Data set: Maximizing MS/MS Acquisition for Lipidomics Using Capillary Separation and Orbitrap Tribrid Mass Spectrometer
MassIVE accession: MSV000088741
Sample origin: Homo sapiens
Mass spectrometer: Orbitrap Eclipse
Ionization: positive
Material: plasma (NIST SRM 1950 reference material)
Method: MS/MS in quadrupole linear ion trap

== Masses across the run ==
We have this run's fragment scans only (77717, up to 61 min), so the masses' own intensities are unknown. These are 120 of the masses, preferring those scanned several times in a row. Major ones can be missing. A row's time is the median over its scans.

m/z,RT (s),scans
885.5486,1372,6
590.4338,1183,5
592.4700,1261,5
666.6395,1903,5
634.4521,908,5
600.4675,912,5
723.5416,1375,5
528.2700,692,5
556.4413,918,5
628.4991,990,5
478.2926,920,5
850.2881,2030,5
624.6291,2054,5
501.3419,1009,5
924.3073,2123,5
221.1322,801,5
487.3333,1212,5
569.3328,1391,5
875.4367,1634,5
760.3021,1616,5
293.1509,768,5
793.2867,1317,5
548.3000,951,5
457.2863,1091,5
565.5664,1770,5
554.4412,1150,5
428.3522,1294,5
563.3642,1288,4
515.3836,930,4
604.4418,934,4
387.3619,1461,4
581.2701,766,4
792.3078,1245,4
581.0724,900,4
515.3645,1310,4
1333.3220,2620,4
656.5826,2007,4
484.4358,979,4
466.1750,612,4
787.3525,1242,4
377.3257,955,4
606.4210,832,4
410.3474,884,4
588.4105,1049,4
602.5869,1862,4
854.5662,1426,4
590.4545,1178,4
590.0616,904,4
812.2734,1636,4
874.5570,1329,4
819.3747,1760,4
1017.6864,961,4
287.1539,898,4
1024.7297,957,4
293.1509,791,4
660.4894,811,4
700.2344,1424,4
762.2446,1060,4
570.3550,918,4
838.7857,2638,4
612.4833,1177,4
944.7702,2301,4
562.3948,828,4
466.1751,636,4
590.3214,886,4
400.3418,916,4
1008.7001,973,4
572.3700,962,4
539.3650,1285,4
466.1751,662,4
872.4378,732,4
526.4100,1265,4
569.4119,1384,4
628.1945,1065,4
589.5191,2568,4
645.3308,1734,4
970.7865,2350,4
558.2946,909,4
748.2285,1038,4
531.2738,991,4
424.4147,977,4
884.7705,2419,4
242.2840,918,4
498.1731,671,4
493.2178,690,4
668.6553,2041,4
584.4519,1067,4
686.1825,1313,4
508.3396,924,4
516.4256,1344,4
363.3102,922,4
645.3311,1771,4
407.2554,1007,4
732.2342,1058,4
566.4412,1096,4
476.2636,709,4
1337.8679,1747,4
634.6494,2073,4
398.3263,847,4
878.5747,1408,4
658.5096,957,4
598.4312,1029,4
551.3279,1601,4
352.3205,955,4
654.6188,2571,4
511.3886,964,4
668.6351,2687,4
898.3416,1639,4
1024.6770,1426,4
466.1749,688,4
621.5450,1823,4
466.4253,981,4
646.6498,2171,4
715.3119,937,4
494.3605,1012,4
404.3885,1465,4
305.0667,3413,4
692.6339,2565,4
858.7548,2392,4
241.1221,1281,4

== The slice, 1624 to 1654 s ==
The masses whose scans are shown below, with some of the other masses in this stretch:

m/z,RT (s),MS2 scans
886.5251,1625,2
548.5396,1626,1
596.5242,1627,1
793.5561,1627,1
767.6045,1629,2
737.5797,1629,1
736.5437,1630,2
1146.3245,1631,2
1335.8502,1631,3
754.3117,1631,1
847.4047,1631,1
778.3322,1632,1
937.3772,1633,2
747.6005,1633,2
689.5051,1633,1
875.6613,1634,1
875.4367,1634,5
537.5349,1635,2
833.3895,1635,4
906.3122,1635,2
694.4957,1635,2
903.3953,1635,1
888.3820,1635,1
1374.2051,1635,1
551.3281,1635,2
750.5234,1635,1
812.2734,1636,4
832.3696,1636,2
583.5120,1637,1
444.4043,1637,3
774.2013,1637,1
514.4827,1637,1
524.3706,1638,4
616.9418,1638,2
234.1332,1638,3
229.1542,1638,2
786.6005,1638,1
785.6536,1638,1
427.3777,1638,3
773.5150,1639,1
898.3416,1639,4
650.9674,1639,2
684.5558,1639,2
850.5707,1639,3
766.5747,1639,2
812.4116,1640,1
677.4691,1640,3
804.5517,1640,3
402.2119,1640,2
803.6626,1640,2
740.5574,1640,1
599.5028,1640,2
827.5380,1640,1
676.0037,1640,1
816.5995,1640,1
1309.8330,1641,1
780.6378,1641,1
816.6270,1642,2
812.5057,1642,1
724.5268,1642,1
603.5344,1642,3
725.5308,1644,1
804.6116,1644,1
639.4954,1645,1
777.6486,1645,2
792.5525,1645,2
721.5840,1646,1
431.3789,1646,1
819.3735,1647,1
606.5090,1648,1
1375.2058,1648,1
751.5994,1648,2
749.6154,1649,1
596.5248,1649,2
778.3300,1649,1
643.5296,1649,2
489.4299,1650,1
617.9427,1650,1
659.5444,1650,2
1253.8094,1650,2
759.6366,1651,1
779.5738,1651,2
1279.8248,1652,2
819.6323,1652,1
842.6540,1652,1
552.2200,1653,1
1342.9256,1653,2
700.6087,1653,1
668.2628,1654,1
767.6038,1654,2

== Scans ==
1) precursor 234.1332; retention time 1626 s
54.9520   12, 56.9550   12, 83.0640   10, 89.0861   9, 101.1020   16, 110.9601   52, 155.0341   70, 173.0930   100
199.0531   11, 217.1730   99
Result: Best ion formula, uncertain: C10H20NO5+. A better scan would help confirm this. Much of the strong signal is not assigned to this ion.

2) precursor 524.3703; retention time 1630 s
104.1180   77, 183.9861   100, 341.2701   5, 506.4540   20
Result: Composition C26H55NO7P+; not identified further. A better scan would help confirm this.

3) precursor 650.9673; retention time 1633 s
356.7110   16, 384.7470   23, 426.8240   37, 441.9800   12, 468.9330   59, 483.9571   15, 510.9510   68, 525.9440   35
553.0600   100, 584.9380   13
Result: Reads as inorganic or metal-containing ion. Estimated probability 0.65.

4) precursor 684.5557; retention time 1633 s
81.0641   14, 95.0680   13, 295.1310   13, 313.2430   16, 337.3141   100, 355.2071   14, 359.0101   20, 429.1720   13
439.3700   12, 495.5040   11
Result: Formula: undetermined. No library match.

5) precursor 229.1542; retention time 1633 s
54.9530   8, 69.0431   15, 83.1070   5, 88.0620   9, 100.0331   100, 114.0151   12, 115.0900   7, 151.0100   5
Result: Best ion formula, uncertain: C11H21N2O3+. A better scan would help confirm this. Much of the strong signal is not assigned to this ion.

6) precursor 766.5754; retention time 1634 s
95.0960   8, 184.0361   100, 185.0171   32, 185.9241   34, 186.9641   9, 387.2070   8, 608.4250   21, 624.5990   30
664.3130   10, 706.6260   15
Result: Best ion formula, uncertain: C44H81NO7P+.

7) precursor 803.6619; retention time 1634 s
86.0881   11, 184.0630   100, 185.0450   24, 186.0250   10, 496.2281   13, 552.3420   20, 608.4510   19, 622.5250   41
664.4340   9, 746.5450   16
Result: Best ion formula, uncertain: C45H92N2O7P+. A better scan would help confirm this. Estimated probability 0.70.
Fragment ions: m/z 184.0630 C11H8N2O+•

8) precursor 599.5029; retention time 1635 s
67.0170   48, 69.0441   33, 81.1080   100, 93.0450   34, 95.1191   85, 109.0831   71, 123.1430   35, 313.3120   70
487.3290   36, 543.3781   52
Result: Formula: undetermined. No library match.

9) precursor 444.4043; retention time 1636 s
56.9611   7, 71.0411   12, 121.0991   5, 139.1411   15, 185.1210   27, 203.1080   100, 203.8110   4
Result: Composition C26H54NO4+; not identified further. A better scan would help confirm this.

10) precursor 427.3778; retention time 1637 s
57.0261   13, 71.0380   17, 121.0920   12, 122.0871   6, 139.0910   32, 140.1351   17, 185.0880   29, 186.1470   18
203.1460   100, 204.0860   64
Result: Composition C26H51O4+; not identified further. A better scan would help confirm this. Much of the strong signal is not assigned to this ion.

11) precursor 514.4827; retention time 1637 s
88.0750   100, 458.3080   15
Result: Best ion formula, uncertain: C31H64NO4+. Estimated probability 0.68.
Fragment ions: m/z 88.0750 C4H10NO+

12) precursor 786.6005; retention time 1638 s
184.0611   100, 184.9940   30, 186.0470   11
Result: Best ion formula, uncertain: C44H85NO8P+.

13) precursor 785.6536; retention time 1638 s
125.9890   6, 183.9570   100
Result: Best ion formula, uncertain: C45H90N2O6P+.

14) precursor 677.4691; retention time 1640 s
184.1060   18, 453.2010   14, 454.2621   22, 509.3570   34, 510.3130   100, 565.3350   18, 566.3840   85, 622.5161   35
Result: Best ion formula, uncertain: C43H66O4P+. A better scan would help confirm this. Much of the strong signal is not assigned to this ion.

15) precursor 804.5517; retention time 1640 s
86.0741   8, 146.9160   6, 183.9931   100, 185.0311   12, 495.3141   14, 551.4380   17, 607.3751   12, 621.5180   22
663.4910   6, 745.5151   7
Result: Best ion formula, uncertain: C44H80NNaO8P+.

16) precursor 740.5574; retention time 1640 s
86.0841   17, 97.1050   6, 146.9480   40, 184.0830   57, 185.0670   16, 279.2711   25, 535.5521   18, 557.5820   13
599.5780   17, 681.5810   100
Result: Best ion formula, uncertain: C40H80NNaO7P+. A better scan would help confirm this.

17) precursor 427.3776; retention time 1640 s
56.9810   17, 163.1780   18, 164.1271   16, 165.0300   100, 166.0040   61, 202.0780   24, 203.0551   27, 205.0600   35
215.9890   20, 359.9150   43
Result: Best ion formula, uncertain: C26H51O4+. A better scan would help confirm this. Much of the strong signal is not assigned to this ion.

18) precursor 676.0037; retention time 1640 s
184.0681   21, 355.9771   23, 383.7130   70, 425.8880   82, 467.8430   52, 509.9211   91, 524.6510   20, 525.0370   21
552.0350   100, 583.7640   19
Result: Reads as inorganic or metal-containing ion. Estimated probability 0.65.

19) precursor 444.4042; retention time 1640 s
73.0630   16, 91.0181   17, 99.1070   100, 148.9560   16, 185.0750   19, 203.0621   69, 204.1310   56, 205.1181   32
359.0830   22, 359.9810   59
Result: Composition C26H54NO4+; not identified further. A better scan would help confirm this. Much of the strong signal is not assigned to this ion.

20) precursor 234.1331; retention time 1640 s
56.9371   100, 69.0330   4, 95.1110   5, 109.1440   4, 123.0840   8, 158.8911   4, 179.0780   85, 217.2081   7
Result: Best ion formula, uncertain: C10H20NO5+. A better scan would help confirm this. Much of the strong signal is not assigned to this ion.

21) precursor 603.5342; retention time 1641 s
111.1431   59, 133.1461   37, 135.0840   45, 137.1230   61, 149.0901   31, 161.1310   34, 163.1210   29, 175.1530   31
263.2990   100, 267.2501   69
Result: Best ion formula, uncertain: C39H71O4+.

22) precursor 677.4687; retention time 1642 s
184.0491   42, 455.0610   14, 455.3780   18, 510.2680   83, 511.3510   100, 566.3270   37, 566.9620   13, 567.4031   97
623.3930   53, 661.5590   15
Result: Best ion formula, uncertain: C43H66O4P+. A better scan would help confirm this. Much of the strong signal is not assigned to this ion.

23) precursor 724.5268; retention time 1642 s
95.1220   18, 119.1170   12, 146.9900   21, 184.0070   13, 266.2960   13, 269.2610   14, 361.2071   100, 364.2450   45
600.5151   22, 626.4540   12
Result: Best ion formula, uncertain: C41H75NO7P+.

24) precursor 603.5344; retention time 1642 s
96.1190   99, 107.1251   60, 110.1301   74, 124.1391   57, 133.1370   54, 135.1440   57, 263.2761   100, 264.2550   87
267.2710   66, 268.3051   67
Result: Best ion formula, uncertain: C39H71O4+. Much of the strong signal is not assigned to this ion.

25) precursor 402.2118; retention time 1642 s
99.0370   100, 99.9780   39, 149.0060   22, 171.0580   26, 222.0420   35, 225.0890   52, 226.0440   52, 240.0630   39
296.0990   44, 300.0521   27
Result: Reads as siloxane background ion. A better scan would help confirm this. Estimated probability 0.93.

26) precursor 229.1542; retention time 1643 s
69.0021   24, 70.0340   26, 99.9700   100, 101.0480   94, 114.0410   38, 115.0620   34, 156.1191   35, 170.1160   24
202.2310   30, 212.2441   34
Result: Best ion formula, uncertain: C11H21N2O3+. A better scan would help confirm this. Much of the strong signal is not assigned to this ion.

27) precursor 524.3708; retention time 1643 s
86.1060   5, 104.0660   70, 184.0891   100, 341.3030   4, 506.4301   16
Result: Best ion formula, uncertain: C26H55NO7P+. Estimated probability 0.75.
Fragment ions: m/z 341.3030 C21H41O3+

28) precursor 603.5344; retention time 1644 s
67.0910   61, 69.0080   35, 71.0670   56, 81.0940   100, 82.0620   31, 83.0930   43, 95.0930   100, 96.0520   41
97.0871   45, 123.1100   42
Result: Best ion formula, uncertain: C39H71O4+. Much of the strong signal is not assigned to this ion.

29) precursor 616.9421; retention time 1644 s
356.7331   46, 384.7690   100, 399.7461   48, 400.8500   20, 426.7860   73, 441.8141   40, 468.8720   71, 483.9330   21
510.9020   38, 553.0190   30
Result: Reads as inorganic or metal-containing ion. Estimated probability 0.65.

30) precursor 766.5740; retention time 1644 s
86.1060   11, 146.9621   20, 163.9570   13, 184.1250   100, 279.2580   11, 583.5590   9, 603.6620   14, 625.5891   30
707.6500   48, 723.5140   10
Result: A weak lead: PC 36:3, C44H82NO8P, [M+H-H2O]+. Estimated probability 0.57.
Fragment ions: m/z 625.5891 C43H77O2+

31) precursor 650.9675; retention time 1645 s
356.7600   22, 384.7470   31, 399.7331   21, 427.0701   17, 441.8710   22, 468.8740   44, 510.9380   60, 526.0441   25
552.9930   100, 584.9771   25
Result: Reads as inorganic or metal-containing ion. Estimated probability 0.65.

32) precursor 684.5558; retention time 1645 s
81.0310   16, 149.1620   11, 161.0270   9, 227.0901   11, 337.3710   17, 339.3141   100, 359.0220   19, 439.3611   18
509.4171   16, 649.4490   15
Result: Best ion formula, uncertain: C43H74NO5+. A better scan would help confirm this.

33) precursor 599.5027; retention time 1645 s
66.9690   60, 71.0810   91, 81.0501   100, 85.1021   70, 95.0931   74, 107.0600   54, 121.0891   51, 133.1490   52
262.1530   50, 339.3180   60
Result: Formula: undetermined. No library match.

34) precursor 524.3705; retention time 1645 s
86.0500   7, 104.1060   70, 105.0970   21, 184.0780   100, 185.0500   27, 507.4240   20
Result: Composition C26H55NO7P+; not identified further. Much of the strong signal is not assigned to this ion.

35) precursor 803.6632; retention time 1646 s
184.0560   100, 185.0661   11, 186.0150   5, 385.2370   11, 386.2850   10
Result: Best ion formula, uncertain: C45H92N2O7P+. A better scan would help confirm this.

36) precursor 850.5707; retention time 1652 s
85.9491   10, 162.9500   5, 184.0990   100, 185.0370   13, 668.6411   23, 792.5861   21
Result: Best ion formula, uncertain: C49H82NNaO7P+. Another ion of the same compound would help confirm this. Estimated probability 0.52.

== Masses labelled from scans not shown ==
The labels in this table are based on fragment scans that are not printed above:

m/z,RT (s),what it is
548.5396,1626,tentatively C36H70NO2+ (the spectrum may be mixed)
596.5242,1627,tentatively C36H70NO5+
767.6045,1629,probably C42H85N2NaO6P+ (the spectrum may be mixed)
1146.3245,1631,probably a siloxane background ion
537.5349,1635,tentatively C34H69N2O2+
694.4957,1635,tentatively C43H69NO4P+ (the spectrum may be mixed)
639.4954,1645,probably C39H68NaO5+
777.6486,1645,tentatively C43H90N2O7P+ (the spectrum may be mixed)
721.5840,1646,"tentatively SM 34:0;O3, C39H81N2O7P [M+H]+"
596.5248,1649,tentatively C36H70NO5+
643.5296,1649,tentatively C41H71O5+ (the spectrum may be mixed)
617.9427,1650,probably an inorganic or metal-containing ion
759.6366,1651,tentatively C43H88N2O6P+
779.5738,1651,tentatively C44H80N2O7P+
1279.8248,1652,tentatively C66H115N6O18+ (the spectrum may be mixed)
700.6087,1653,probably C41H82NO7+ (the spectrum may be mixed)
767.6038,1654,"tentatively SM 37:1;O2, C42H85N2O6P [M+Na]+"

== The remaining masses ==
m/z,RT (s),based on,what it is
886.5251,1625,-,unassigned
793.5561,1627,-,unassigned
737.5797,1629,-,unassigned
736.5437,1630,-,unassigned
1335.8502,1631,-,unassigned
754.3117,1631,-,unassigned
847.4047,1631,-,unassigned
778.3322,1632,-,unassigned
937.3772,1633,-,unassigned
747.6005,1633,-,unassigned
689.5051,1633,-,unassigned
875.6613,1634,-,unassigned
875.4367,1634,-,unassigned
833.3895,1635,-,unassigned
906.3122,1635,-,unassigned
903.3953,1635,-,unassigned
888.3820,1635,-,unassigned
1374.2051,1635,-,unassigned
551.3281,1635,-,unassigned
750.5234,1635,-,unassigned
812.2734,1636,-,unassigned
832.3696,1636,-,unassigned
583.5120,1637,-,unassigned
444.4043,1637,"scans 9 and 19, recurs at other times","probably C26H54NO4+ (perhaps background, or a peak's tail)"
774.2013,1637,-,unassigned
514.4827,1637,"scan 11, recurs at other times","tentatively C31H64NO4+ (perhaps background, or a peak's tail)"
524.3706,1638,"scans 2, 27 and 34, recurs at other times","probably C26H55NO7P+ (perhaps background, or a peak's tail)"
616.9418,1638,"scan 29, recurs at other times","probably an inorganic or metal-containing ion (perhaps background, or a peak's tail)"
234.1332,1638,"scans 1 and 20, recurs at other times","tentatively C10H20NO5+ (the spectrum may be mixed) (perhaps background, or a peak's tail)"
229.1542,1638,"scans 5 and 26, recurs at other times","tentatively C11H21N2O3+ (the spectrum may be mixed) (perhaps background, or a peak's tail)"
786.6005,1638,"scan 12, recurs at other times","tentatively C44H85NO8P+ (perhaps background, or a peak's tail)"
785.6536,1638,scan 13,tentatively C45H90N2O6P+
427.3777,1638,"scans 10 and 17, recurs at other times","probably C26H51O4+ (the spectrum may be mixed) (perhaps background, or a peak's tail)"
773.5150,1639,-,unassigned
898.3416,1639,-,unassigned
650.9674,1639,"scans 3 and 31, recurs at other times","probably an inorganic or metal-containing ion (perhaps background, or a peak's tail)"
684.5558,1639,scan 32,tentatively C43H74NO5+
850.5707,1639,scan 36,tentatively C49H82NNaO7P+
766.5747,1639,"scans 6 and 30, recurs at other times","tentatively PC 36:3, C44H82NO8P [M+H-H2O]+ (perhaps background, or a peak's tail)"
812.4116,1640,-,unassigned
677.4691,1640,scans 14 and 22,tentatively C43H66O4P+ (the spectrum may be mixed)
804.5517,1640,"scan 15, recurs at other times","tentatively C44H80NNaO8P+ (perhaps background, or a peak's tail)"
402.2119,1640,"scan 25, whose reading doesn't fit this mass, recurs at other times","unassigned (perhaps background, or a peak's tail)"
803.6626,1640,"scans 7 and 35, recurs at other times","tentatively C45H92N2O7P+ (perhaps background, or a peak's tail)"
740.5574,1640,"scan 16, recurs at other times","tentatively C40H80NNaO7P+ (perhaps background, or a peak's tail)"
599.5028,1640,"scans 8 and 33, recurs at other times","unassigned (perhaps background, or a peak's tail)"
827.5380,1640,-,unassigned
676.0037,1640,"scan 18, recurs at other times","probably an inorganic or metal-containing ion (perhaps background, or a peak's tail)"
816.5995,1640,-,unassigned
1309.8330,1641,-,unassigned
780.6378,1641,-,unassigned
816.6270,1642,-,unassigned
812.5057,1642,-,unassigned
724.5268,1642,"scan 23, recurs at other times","tentatively C41H75NO7P+ (perhaps background, or a peak's tail)"
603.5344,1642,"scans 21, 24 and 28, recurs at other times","tentatively C39H71O4+ (perhaps background, or a peak's tail)"
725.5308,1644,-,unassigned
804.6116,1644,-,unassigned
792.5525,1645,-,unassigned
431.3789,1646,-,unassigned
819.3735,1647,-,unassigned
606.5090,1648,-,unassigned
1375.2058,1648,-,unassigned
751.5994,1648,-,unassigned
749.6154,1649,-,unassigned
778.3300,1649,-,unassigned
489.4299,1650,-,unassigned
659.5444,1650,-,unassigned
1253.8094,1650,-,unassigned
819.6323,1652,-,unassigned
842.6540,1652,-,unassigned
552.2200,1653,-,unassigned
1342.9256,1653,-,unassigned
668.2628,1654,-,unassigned